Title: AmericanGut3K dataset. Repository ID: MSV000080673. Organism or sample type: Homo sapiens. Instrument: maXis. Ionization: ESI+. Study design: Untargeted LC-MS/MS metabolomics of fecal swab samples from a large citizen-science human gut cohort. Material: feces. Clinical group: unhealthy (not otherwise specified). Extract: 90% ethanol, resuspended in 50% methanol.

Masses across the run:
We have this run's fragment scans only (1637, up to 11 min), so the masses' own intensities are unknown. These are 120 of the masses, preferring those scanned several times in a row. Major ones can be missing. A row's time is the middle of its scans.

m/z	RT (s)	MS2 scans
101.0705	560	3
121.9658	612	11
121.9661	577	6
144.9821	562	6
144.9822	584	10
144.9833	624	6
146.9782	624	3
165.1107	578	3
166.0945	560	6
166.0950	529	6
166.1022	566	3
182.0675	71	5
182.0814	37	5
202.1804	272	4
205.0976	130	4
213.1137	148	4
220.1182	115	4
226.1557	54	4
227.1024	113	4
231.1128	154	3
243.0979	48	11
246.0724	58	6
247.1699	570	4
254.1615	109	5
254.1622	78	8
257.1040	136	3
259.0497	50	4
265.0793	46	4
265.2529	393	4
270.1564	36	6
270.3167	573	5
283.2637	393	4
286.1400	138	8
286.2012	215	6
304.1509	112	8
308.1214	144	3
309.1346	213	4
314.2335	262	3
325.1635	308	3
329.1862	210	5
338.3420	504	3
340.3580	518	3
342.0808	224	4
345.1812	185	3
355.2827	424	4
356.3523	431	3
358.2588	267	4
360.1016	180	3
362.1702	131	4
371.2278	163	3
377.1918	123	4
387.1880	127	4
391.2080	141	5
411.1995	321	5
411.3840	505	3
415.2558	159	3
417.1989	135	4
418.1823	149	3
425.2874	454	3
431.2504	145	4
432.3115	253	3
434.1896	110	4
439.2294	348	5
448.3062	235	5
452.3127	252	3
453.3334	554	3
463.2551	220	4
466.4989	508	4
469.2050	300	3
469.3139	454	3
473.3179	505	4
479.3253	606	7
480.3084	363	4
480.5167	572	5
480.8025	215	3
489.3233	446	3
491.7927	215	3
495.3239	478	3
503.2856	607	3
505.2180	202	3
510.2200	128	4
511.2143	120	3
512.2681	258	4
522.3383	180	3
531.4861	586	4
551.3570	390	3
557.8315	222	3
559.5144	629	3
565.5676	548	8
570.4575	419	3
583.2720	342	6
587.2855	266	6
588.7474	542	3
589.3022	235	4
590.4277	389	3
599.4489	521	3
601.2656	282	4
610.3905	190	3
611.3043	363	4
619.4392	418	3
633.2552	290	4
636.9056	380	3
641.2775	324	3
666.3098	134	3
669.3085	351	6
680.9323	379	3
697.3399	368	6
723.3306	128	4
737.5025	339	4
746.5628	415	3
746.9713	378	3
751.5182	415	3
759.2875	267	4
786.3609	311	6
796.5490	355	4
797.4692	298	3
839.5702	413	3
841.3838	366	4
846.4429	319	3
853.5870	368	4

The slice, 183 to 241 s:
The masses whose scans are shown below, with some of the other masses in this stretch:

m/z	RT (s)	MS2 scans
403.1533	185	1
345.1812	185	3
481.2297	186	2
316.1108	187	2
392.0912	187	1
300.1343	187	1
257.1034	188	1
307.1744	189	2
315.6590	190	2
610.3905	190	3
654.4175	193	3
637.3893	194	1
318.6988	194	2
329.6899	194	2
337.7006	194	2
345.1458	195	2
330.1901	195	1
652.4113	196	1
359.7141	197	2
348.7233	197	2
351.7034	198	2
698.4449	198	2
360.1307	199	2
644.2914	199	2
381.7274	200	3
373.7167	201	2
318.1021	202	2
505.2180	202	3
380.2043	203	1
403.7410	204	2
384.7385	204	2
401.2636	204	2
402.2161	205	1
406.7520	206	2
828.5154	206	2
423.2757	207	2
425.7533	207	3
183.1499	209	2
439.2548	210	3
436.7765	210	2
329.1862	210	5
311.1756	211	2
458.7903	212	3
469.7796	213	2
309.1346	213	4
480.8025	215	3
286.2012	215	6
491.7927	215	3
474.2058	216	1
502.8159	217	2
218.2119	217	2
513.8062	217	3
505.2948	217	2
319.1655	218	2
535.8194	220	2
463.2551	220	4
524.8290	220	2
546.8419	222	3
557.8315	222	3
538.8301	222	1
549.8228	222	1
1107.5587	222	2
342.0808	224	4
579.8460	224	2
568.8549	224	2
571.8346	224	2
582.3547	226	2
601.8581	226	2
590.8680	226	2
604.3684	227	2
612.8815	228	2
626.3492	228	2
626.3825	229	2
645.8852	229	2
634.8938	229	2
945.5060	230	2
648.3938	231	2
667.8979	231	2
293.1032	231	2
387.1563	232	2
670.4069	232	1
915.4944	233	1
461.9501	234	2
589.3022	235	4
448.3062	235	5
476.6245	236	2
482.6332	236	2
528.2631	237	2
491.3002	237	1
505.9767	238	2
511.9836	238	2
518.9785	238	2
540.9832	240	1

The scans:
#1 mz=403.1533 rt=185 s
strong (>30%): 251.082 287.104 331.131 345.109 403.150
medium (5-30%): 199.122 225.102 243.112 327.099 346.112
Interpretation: Formula: undetermined. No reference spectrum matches.

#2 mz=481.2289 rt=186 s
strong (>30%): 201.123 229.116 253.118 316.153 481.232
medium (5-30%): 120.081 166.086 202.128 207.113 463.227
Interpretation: Likely formula C22H32N4O8 ([M+H]+, ion C22H33N4O8+). Estimated probability 0.94. Likely class: Polypeptides.
Ranked candidates for C22H32N4O8 [M+H]+:
- CC(C)CC(NC(=O)C(N)CC(=O)O)C(=O)NC(CO)C(=O)NC(Cc1ccccc1)C(=O)O (in silico), p=8%
- CCC(C)C(NC(=O)C(N)CC(=O)O)C(=O)NC(CO)C(=O)NC(Cc1ccccc1)C(=O)O (in silico), p=6%
- not listed, p=86%
Peak formulas, by exact mass:
- 120.081 C8H10N+
- 166.086 C9H12NO2+
- 201.123 C9H17N2O3+
- 207.113 C11H15N2O2+
- 253.118 C12H17N2O4+
- 316.153 C18H22NO4+ loss of C4H11N3O4
- 481.232 precursor

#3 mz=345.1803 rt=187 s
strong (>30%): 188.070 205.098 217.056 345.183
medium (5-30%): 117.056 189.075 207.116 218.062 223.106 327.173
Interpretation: Ion formula probably C19H25N2O4+. Estimated probability 0.74.
Peak formulas, by exact mass:
- 188.070 C11H10NO2+ loss of C8H15NO2
- 205.098 C11H13N2O2+ loss of C8H12O2
- 207.116 C16H15+ loss of C3H10N2O4
- 223.106 C11H15N2O3+ loss of C8H10O
- 345.183 precursor

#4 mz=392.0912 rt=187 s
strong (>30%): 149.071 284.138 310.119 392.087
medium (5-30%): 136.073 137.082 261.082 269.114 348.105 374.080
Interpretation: Losses from the precursor: H2O to 374.080. Formula candidates: C17H18N3O6S+ 0.61. Top candidate: [M+H]+ of C17H17N3O6S. If C17H18N3O6S+: fragments: 374.080 C17H16N3O5S+, 310.119 C17H16N3O3+, 284.138 C16H18N3O2+, 149.071 C8H9N2O+. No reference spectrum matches.

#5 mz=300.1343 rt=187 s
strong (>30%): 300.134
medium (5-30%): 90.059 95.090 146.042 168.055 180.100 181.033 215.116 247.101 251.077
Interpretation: Ion formula probably C16H18N3O3+. This scan alone may not settle the call.

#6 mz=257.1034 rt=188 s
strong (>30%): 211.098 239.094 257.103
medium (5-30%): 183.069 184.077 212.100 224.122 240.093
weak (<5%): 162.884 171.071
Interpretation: Likely formula C13H12N4O2 ([M+H]+, ion C13H13N4O2+). Estimated probability 0.92.
Peak formulas, by exact mass:
- 184.077 C12H10NO+ loss of CH3N3O
- 211.098 C12H11N4+ loss of CH2O2
- 239.094 C13H11N4O+ loss of H2O
- 257.103 precursor

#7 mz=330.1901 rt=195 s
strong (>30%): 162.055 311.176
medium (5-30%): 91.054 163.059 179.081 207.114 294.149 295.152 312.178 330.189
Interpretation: [M+H]+ of C19H24N2O3, probably labetalol, CC(CCc1ccccc1)NCC(O)c1ccc(O)c(C(N)=O)c1. Estimated probability 0.84. Likely class: Benzene and substituted derivatives. The selected precursor is its M+1 isotope peak.

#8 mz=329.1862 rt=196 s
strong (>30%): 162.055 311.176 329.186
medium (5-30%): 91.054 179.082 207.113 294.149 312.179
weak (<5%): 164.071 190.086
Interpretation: Putatively labetalol (C19H24N2O3, [M+H]+): c1cc(C(O)CNC(C)CCc2ccccc2)cc(C(N)=O)c1O Regioisomers cannot be ruled out by MS2. (Benzenoids > Benzene and substituted derivatives).
Peak formulas, by exact mass:
- 91.054 C7H7+ benzyl/tropylium
- 162.055 C9H8NO2+ loss of C10H17NO
- 164.071 C9H10NO2+ loss of C10H15NO
- 179.082 C9H11N2O2+ loss of C10H14O
- 190.086 C11H12NO2+ loss of C8H13NO
- 207.113 C11H15N2O2+ loss of C8H10O
- 294.149 C19H20NO2+ loss of H2O + NH3
- 311.176 C19H23N2O2+ loss of H2O
- 329.186 precursor

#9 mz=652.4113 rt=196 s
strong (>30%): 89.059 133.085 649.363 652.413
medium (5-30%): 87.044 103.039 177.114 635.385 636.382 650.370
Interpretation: Ion formula C28H62NO15+; adduct and structure open. Estimated probability 0.99. Likely class: Organooxygen compounds.
Peak formulas, by exact mass:
- 87.044 C4H7O2+
- 89.059 C4H9O2+
- 103.039 C4H7O3+
- 177.114 C11H15NO+•
- 635.385 C28H59O15+ loss of NH3
- 636.382 C27H58NO15+ loss of CH4
- 652.413 precursor

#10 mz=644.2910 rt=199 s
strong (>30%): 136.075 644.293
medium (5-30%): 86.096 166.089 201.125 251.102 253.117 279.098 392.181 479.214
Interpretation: Likely formula C31H41N5O10 ([M+H]+, ion C31H42N5O10+). Estimated probability 0.95. Likely class: Carboxylic acids and derivatives.
Ranked candidates for C31H41N5O10 [M+H]+:
- CC(C)CC(NC(=O)C(CC(=O)O)NC(=O)C(N)Cc1ccc(O)cc1)C(=O)NC(CO)C(=O)NC(Cc1ccccc1)C(=O)O (in silico), p=18%
- not listed, p=82%
Peak formulas, by exact mass:
- 86.096 C5H12N+
- 136.075 C8H10NO+
- 201.125 C9H17N2O3+
- 251.102 C12H15N2O4+
- 279.098 C13H15N2O5+
- 392.181 C19H26N3O6+
- 644.293 precursor

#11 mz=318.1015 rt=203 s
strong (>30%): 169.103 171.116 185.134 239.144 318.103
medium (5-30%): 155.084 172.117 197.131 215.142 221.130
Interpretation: Small ions: 171.116 C13H15+. Formula: undetermined. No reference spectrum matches.

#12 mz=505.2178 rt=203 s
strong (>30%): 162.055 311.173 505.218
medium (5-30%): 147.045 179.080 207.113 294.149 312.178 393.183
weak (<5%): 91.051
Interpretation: [M+H]+ of C25H32N2O9; a weak lead is CC(CCc1ccccc1)NCC(OC1OC(C(=O)O)C(O)C(O)C1O)c1ccc(O)c(C(N)=O)c1 or something close to it. Estimated probability 0.52. Likely class: Organooxygen compounds.
Peak formulas, by exact mass:
- 162.055 C9H8NO2+
- 179.080 C9H11N2O2+
- 207.113 C11H15N2O2+
- 294.149 C19H20NO2+
- 311.173 C19H23N2O2+ loss of C6H10O7
- 393.183 C23H25N2O4+
- 505.218 precursor

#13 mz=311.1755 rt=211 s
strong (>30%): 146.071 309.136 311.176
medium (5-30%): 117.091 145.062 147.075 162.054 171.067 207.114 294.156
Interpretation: Ion formula probably C19H23N2O2+.

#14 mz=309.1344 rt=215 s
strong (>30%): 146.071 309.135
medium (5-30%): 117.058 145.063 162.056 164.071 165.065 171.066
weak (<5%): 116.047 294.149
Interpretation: Ion formula probably C17H17N4O2+. Estimated probability 0.57.
Peak formulas, by exact mass:
- 117.058 C8H7N+•
- 145.063 C8H7N3+•
- 146.071 C8H8N3+ loss of C9H9NO2
- 164.071 C9H10NO2+ loss of C8H7N3
- 165.065 C8H9N2O2+ loss of C9H8N2
- 171.066 C9H7N4+ loss of C8H10O2
- 309.135 precursor

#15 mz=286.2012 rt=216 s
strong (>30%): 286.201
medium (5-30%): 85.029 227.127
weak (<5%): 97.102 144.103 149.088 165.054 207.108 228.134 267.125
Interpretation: [M+H]+ of CAR 8:1, C15H27NO4 (rule-based lipid annotation).
Peak formulas, by exact mass:
- 85.029 C4H5O2+
- 227.127 C12H19O4+ loss of C3H9N
- 286.201 precursor

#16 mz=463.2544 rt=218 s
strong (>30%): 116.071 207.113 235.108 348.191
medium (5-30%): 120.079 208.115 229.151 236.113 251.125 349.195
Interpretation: Likely formula C23H34N4O6 ([M+H]+, ion C23H35N4O6+). Estimated probability 0.92. Likely class: Polypeptides.
Ranked candidates for C23H34N4O6 [M+H]+:
- CCC(C)C(NC(=O)C(Cc1ccccc1)NC(=O)C(N)CO)C(=O)N1CCCC1C(=O)O (in silico), p=7%
- CC(C)CC(NC(=O)C(Cc1ccccc1)NC(=O)C(N)CO)C(=O)N1CCCC1C(=O)O (in silico), p=7%
- not listed, p=86%
Peak formulas, by exact mass:
- 116.071 C5H10NO2+
- 207.113 C11H15N2O2+
- 235.108 C12H15N2O3+
- 251.125 C9H19N2O6+
- 348.191 C18H26N3O4+ loss of C5H9NO2

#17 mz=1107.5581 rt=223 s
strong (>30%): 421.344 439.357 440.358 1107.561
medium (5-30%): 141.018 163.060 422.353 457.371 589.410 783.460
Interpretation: Level 3: C53H86O24 | [M+H]+ | CC1(C)CC2C3=CCC4C5(C)CCC(OC6OC(C(=O)O)C(O)C(O)C6OC6OC(CO)C(O)C(O)C6O)C(C)(CO)C5CCC4(C)C3(C)CCC2(C)C(OC2OCC(O)C(OC3OC(CO)C(O)C(O)C3O)C2O)C1O or isomer. (Lipids and lipid-like molecules / Prenol lipids).
Peak formulas, by exact mass:
- 141.018 C6H5O4+
- 163.060 C6H11O5+
- 421.344 C30H45O+
- 422.353 C30H46O+•
- 439.357 C30H47O2+
- 1107.561 precursor

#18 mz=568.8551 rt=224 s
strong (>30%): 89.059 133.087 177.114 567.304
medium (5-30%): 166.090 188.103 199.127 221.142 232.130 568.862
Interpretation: Small ions: 89.059 C4H9O2+. Formula: undetermined. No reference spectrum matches.

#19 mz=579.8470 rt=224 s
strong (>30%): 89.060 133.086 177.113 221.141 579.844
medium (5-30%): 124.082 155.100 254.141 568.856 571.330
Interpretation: Small ions: 133.086 C6H13O3+, 89.060 C4H9O2+. Formula: undetermined. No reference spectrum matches.

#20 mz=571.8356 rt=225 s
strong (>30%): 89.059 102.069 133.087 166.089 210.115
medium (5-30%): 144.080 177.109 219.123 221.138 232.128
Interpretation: Small ions: 133.087 C6H13O3+. Formula: undetermined. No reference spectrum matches.

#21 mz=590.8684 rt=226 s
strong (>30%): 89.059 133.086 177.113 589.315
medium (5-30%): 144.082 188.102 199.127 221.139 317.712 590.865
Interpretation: Small ions: 144.082 C10H10N+, 89.059 C4H9O2+. Formula: undetermined. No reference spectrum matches.

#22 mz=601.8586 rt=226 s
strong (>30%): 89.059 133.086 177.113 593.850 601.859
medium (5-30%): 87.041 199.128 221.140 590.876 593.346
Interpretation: Small ions: 89.059 C4H9O2+. Formula: undetermined. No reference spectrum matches.

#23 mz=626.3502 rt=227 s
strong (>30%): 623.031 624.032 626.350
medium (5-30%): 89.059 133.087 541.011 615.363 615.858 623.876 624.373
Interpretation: Ion formula probably C30H53NNaO11+. This ion alone may not settle the call. Some main peaks are unassigned, so the spectrum may be mixed.

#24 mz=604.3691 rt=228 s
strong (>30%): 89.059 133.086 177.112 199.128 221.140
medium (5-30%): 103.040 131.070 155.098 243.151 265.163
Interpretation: Ion formula probably C30H54NO11+. This scan alone may not settle the call. Estimated probability 0.81.
Peak formulas, by exact mass:
- 89.059 C4H9O2+
- 103.040 C4H7O3+
- 131.070 C6H11O3+
- 133.086 C6H13O3+
- 177.112 C8H17O4+
- 221.140 C13H19NO2+•
- 265.163 C12H25O6+

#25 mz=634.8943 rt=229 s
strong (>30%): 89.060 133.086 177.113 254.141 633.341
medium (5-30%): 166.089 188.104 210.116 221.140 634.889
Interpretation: Small ions: 133.086 C6H13O3+, 89.060 C4H9O2+. Formula: undetermined. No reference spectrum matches.

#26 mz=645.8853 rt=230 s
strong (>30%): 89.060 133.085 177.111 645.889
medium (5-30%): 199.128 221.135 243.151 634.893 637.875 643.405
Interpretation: Small ions: 89.060 C4H9O2+. Formula: undetermined. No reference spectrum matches.

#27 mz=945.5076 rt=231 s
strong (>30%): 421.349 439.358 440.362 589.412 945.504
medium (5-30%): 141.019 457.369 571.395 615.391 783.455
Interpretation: Likely formula C47H76O19 ([M+H]+, ion C47H77O19+). Estimated probability 0.95.
Ranked candidates for C47H76O19 [M+H]+:
- Kudzusaponin SA2, CC1(C)CC2C3=CCC4C5(C)CCC(OC6OC(C(=O)O)C(O)C(O)C6OC6OC(CO)C(O)C(O)C6O)C(C)(CO)C5CCC4(C)C3(C)CCC2(C)C(OC2OCC(O)C(O)C2O)C1O, p=20%
- CC1(C)CC2C3=CCC4C5(C)CCC(OC6OC(C(=O)O)C(O)C(O)C6OC6OC(CO)C(O)C(O)C6O)C(C)(CO)C5CCC4(C)C3(C)CCC2(C)C(O)C1OC1OCC(O)C(O)C1O, p=3%
- not listed, p=77%
Peak formulas, by exact mass:
- 141.019 C6H5O4+
- 421.349 C30H45O+
- 439.358 C30H47O2+
- 457.369 C30H49O3+
- 589.412 C35H57O7+
- 783.455 C41H67O14+ loss of C6H10O5
- 945.504 precursor

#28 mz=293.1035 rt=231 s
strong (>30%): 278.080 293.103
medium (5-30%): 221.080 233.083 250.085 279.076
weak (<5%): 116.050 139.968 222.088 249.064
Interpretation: Ion formula probably C16H13N4O2+. Estimated probability 0.59.
Peak formulas, by exact mass:
- 116.050 C8H6N+ loss of C8H7N3O2
- 249.064 C15H9N2O2+ loss of CH4N2
- 278.080 C15H10N4O2+•
- 293.103 precursor

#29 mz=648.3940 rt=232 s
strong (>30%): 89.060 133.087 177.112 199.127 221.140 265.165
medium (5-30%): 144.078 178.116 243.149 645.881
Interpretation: Ion formula probably C32H58NO12+. Estimated probability 0.82.
Peak formulas, by exact mass:
- 89.060 C4H9O2+
- 133.087 C6H13O3+
- 177.112 C8H17O4+
- 221.140 C10H21O5+
- 265.165 C12H25O6+

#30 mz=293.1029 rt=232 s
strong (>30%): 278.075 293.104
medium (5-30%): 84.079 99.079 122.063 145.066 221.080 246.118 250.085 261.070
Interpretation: Formula: undetermined. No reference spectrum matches.

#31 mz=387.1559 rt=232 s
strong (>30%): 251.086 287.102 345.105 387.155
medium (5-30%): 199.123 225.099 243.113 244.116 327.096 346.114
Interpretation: Likely formula C20H22N2O6 ([M+H]+, ion C20H23N2O6+). Estimated probability 0.91. Likely class: Benzene and substituted derivatives.
Peak formulas, by exact mass:
- 199.123 C13H15N2+ loss of C7H8O6
- 225.099 C11H15NO4+•
- 243.113 C14H15N2O2+ loss of C6H8O4
- 244.116 C11H18NO5+ loss of C9H5NO
- 287.102 C15H15N2O4+ loss of C5H8O2
- 327.096 C17H15N2O5+ loss of C3H8O
- 346.114 C17H18N2O6+•
- 387.155 precursor

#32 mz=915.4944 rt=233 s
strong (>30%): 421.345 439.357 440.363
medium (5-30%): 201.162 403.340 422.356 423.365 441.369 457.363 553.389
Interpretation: Ion formula probably C46H75O18+. Estimated probability 0.83.
Peak formulas, by exact mass:
- 201.162 C15H21+
- 403.340 C23H47O5+
- 421.345 C30H45O+
- 422.356 C30H46O+•
- 439.357 C30H47O2+
- 553.389 C35H53O5+

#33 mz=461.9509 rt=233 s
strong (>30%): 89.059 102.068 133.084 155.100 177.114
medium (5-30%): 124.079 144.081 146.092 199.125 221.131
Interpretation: Small ions: 146.092 C5H12N3O2+, 144.081 C10H10N+, 89.059 C4H9O2+. Formula: undetermined. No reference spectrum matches.

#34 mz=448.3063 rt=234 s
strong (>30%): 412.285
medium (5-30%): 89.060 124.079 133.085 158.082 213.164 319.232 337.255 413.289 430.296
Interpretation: Ion formula C26H42NO5+; adduct and structure open. Estimated probability 0.97. Likely class: Steroids and steroid derivatives. This scan alone may not settle the call.
Peak formulas, by exact mass:
- 213.164 C16H21+
- 412.285 C26H38NO3+ loss of 2 H2O
- 430.296 C26H40NO4+ loss of H2O

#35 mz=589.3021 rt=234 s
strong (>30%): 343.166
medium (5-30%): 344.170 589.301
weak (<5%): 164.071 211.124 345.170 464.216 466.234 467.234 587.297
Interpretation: [M+H]+ of C33H40N4O6; best candidate, uncertain: C=CC1=C(C)C(CC2=NC(=Cc3[nH]c(CC4NC(=O)C(C)=C4CC)c(C)c3CCC(=O)O)C(CCC(=O)O)=C2C)NC1=O. Estimated probability 0.61. Likely class: Tetrapyrroles and derivatives.
Ranked candidates for C33H40N4O6 [M+H]+:
- C=CC1=C(C)C(CC2=NC(=Cc3[nH]c(CC4NC(=O)C(C)=C4CC)c(C)c3CCC(=O)O)C(CCC(=O)O)=C2C)NC1=O, p=61%
- not listed, p=39%
Peak formulas, by exact mass:
- 164.071 C9H10NO2+
- 343.166 C19H23N2O4+
- 464.216 C26H30N3O5+ loss of C7H11NO

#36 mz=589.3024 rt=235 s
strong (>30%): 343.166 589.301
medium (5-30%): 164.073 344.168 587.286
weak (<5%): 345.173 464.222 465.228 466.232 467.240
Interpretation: [M+H]+ of C33H40N4O6; best candidate, uncertain: C=CC1=C(C)C(CC2=NC(=Cc3[nH]c(CC4NC(=O)C(C)=C4CC)c(C)c3CCC(=O)O)C(CCC(=O)O)=C2C)NC1=O. Estimated probability 0.59. Likely class: Tetrapyrroles and derivatives.
Ranked candidates for C33H40N4O6 [M+H]+:
- C=CC1=C(C)C(CC2=NC(=Cc3[nH]c(CC4NC(=O)C(C)=C4CC)c(C)c3CCC(=O)O)C(CCC(=O)O)=C2C)NC1=O, p=59%
- not listed, p=41%
Peak formulas, by exact mass:
- 343.166 C19H23N2O4+
- 464.222 C31H30NO3+
- 465.228 C28H33O6+ loss of C5H8N4
- 466.232 C26H32N3O5+ loss of C7H9NO
- 589.301 precursor

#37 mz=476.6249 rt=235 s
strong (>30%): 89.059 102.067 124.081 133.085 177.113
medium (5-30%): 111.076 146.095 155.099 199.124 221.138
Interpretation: Small ions: 89.059 C4H9O2+. Formula: undetermined. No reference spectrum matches.

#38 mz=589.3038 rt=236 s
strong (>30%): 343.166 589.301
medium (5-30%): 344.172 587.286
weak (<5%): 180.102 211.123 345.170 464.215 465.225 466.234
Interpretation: [M+H]+ of C33H40N4O6; best candidate, uncertain: C=CC1=C(C)C(CC2=NC(=Cc3[nH]c(CC4NC(=O)C(C)=C4CC)c(C)c3CCC(=O)O)C(CCC(=O)O)=C2C)NC1=O. Estimated probability 0.59. Likely class: Tetrapyrroles and derivatives.
Ranked candidates for C33H40N4O6 [M+H]+:
- C=CC1=C(C)C(CC2=NC(=Cc3[nH]c(CC4NC(=O)C(C)=C4CC)c(C)c3CCC(=O)O)C(CCC(=O)O)=C2C)NC1=O, p=59%
- not listed, p=41%
Peak formulas, by exact mass:
- 211.123 C14H15N2+
- 343.166 C19H23N2O4+
- 589.301 precursor

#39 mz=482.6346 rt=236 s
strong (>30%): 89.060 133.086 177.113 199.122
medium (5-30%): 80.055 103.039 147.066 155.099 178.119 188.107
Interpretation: Small ions: 133.086 C6H13O3+, 103.039 C4H7O3+, 89.060 C4H9O2+. Formula: undetermined. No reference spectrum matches.

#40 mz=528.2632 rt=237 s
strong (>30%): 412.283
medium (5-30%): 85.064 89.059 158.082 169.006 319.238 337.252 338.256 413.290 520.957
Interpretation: Ion formula probably C26H42NO8S+. This scan alone may not settle the call. Estimated probability 0.81.
Peak formulas, by exact mass:
- 85.064 C5H9O+
- 337.252 C24H33O+
- 412.283 C23H40O6+•
- 413.290 C23H41O6+ loss of C3HNO2S

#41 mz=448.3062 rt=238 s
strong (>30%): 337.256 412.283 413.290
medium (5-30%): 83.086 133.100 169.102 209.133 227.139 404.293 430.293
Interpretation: [M+H-H2O]+ of C26H43NO6, probably glycocholic acid, CC(CCC(=O)NCC(=O)O)C1CCC2C3C(O)CC4CC(O)CCC4(C)C3CC(O)C12C. Estimated probability 0.78. Likely class: Steroids and steroid derivatives.
Ranked candidates for C26H43NO6 [M+H-H2O]+:
- glycocholic acid, CC(CCC(=O)NCC(=O)O)C1CCC2C3C(O)CC4CC(O)CCC4(C)C3CC(O)C12C, p=78%
- CC(CCC(=O)NCC(=O)O)C1CCC2C3(O)CCC4CC(O)CCC4(C)C3CC(O)C12C, p=5%
- not listed, p=17%
Peak formulas, by exact mass:
- 83.086 C6H11+
- 133.100 C10H13+
- 169.102 C13H13+
- 209.133 C16H17+
- 404.293 C25H40O4+•
- 412.283 C26H38NO3+ loss of 2 H2O
- 413.290 C26H39NO3+•
- 430.293 C26H40NO4+ loss of H2O

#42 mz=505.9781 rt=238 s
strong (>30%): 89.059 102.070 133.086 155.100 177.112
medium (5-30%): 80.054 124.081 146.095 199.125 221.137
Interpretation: Small ions: 89.059 C4H9O2+. Formula: undetermined. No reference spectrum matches.

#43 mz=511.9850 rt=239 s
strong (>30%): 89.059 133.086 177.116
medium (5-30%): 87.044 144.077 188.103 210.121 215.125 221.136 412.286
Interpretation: Small ions: 89.059 C4H9O2+, 87.044 C4H7O2+. Formula: undetermined. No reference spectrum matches.

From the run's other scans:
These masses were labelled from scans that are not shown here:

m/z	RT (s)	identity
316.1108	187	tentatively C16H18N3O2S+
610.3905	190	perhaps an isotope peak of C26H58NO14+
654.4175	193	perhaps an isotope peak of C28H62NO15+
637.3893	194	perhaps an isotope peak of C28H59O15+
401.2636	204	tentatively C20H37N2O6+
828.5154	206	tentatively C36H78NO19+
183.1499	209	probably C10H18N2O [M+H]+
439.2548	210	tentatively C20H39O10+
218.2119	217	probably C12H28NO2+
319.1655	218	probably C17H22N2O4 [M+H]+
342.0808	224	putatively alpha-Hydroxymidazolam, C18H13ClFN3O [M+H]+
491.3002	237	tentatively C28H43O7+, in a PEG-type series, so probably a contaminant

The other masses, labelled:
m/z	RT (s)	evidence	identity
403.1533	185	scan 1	unassigned
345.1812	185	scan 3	tentatively C19H25N2O4+
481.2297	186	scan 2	probably C22H32N4O8 [M+H]+
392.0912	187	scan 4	unassigned
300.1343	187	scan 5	tentatively C16H18N3O3+
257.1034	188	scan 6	probably C13H12N4O2 [M+H]+
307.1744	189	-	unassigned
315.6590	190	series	likely a PEG-type polymer or detergent, in a series 44.026 Da apart in neutral mass
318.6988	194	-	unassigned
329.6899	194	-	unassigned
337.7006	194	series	likely a PEG-type polymer or detergent, in a series 44.026 Da apart in neutral mass
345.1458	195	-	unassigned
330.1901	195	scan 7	perhaps an isotope peak of C19H25N2O3+
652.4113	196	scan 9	C28H62NO15+
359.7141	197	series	likely a PEG-type polymer or detergent, in a series 44.026 Da apart in neutral mass
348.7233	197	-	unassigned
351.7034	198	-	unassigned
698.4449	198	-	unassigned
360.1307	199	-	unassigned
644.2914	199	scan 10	probably C31H41N5O10 [M+H]+
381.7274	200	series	likely a PEG-type polymer or detergent, in a series 44.026 Da apart in neutral mass
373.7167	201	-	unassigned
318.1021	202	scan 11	unassigned
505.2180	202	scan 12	tentatively CC(CCc1ccccc1)NCC(OC1OC(C(=O)O)C(O)C(O)C1O)c1ccc(O)c(C(N)=O)c1 or an isomer, C25H32N2O9 [M+H]+
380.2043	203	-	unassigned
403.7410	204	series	likely a PEG-type polymer or detergent, in a series 44.026 Da apart in neutral mass
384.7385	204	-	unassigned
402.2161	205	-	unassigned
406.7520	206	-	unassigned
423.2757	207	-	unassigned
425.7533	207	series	likely a PEG-type polymer or detergent, in a series 44.026 Da apart in neutral mass
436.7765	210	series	likely a PEG-type polymer or detergent, in a series 44.026 Da apart in neutral mass
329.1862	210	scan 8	putatively labetalol, C19H24N2O3 [M+H]+
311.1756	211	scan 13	tentatively C19H23N2O2+
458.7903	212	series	likely a PEG-type polymer or detergent, in a series 44.026 Da apart in neutral mass
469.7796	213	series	likely a PEG-type polymer or detergent, in a series 44.026 Da apart in neutral mass
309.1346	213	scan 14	tentatively C17H17N4O2+
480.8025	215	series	likely a PEG-type polymer or detergent, in a series 44.026 Da apart in neutral mass
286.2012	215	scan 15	CAR 8:1, C15H27NO4 [M+H]+
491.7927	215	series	likely a PEG-type polymer or detergent, in a series 44.026 Da apart in neutral mass
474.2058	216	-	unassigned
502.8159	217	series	likely a PEG-type polymer or detergent, in a series 44.026 Da apart in neutral mass
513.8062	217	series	likely a PEG-type polymer or detergent, in a series 44.026 Da apart in neutral mass
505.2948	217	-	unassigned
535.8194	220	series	likely a PEG-type polymer or detergent, in a series 44.026 Da apart in neutral mass
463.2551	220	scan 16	probably C23H34N4O6 [M+H]+
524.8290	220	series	likely a PEG-type polymer or detergent, in a series 44.026 Da apart in neutral mass
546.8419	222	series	likely a PEG-type polymer or detergent, in a series 44.026 Da apart in neutral mass
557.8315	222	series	likely a PEG-type polymer or detergent, in a series 44.026 Da apart in neutral mass
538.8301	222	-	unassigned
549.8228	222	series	likely a PEG-type polymer or detergent, in a series 44.026 Da apart in neutral mass
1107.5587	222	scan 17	tentatively CC1(C)CC2C3=CCC4C5(C)CCC(OC6OC(C(=O)O)C(O)C(O)C6OC6OC(CO)C(O)C(O)C6O)C(C)(CO)C5CCC4(C)C3(C)CCC2(C)C(OC2OCC(O)C(OC3OC(CO)C(O)C(O)C3O)C2O)C1O or an isomer, C53H86O24 [M+H]+
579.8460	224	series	likely a PEG-type polymer or detergent, in a series 44.026 Da apart in neutral mass
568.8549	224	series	likely a PEG-type polymer or detergent, in a series 44.026 Da apart in neutral mass
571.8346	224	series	likely a PEG-type polymer or detergent, in a series 44.026 Da apart in neutral mass
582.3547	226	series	likely a PEG-type polymer or detergent, in a series 44.026 Da apart in neutral mass
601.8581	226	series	likely a PEG-type polymer or detergent, in a series 44.026 Da apart in neutral mass
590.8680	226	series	likely a PEG-type polymer or detergent, in a series 44.026 Da apart in neutral mass
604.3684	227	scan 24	tentatively C30H54NO11+, in a PEG-type series, so probably a contaminant
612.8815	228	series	likely a PEG-type polymer or detergent, in a series 44.026 Da apart in neutral mass
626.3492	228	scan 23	tentatively C30H53NNaO11+ (the spectrum may be mixed)
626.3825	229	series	likely a PEG-type polymer or detergent, in a series 44.026 Da apart in neutral mass
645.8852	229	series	likely a PEG-type polymer or detergent, in a series 44.026 Da apart in neutral mass
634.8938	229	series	likely a PEG-type polymer or detergent, in a series 44.026 Da apart in neutral mass
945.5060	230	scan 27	probably C47H76O19 [M+H]+
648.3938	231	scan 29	tentatively C32H58NO12+, in a PEG-type series, so probably a contaminant
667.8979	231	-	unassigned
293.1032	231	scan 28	tentatively C16H13N4O2+
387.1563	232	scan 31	probably C20H22N2O6 [M+H]+
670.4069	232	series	likely a PEG-type polymer or detergent, in a series 44.026 Da apart in neutral mass
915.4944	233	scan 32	tentatively C46H75O18+
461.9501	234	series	likely a PEG-type polymer or detergent, in a series 44.026 Da apart in neutral mass
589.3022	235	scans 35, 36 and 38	tentatively C=CC1=C(C)C(CC2=NC(=Cc3[nH]c(CC4NC(=O)C(C)=C4CC)c(C)c3CCC(=O)O)C(CCC(=O)O)=C2C)NC1=O, C33H40N4O6 [M+H]+
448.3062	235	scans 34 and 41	likely glycocholic acid, C26H43NO6 [M+H-H2O]+
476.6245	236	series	likely a PEG-type polymer or detergent, in a series 44.026 Da apart in neutral mass
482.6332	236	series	likely a PEG-type polymer or detergent, in a series 44.026 Da apart in neutral mass
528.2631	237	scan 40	tentatively C26H42NO8S+
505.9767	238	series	likely a PEG-type polymer or detergent, in a series 44.026 Da apart in neutral mass
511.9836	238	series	likely a PEG-type polymer or detergent, in a series 44.026 Da apart in neutral mass
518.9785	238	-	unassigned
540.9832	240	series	likely a PEG-type polymer or detergent, in a series 44.026 Da apart in neutral mass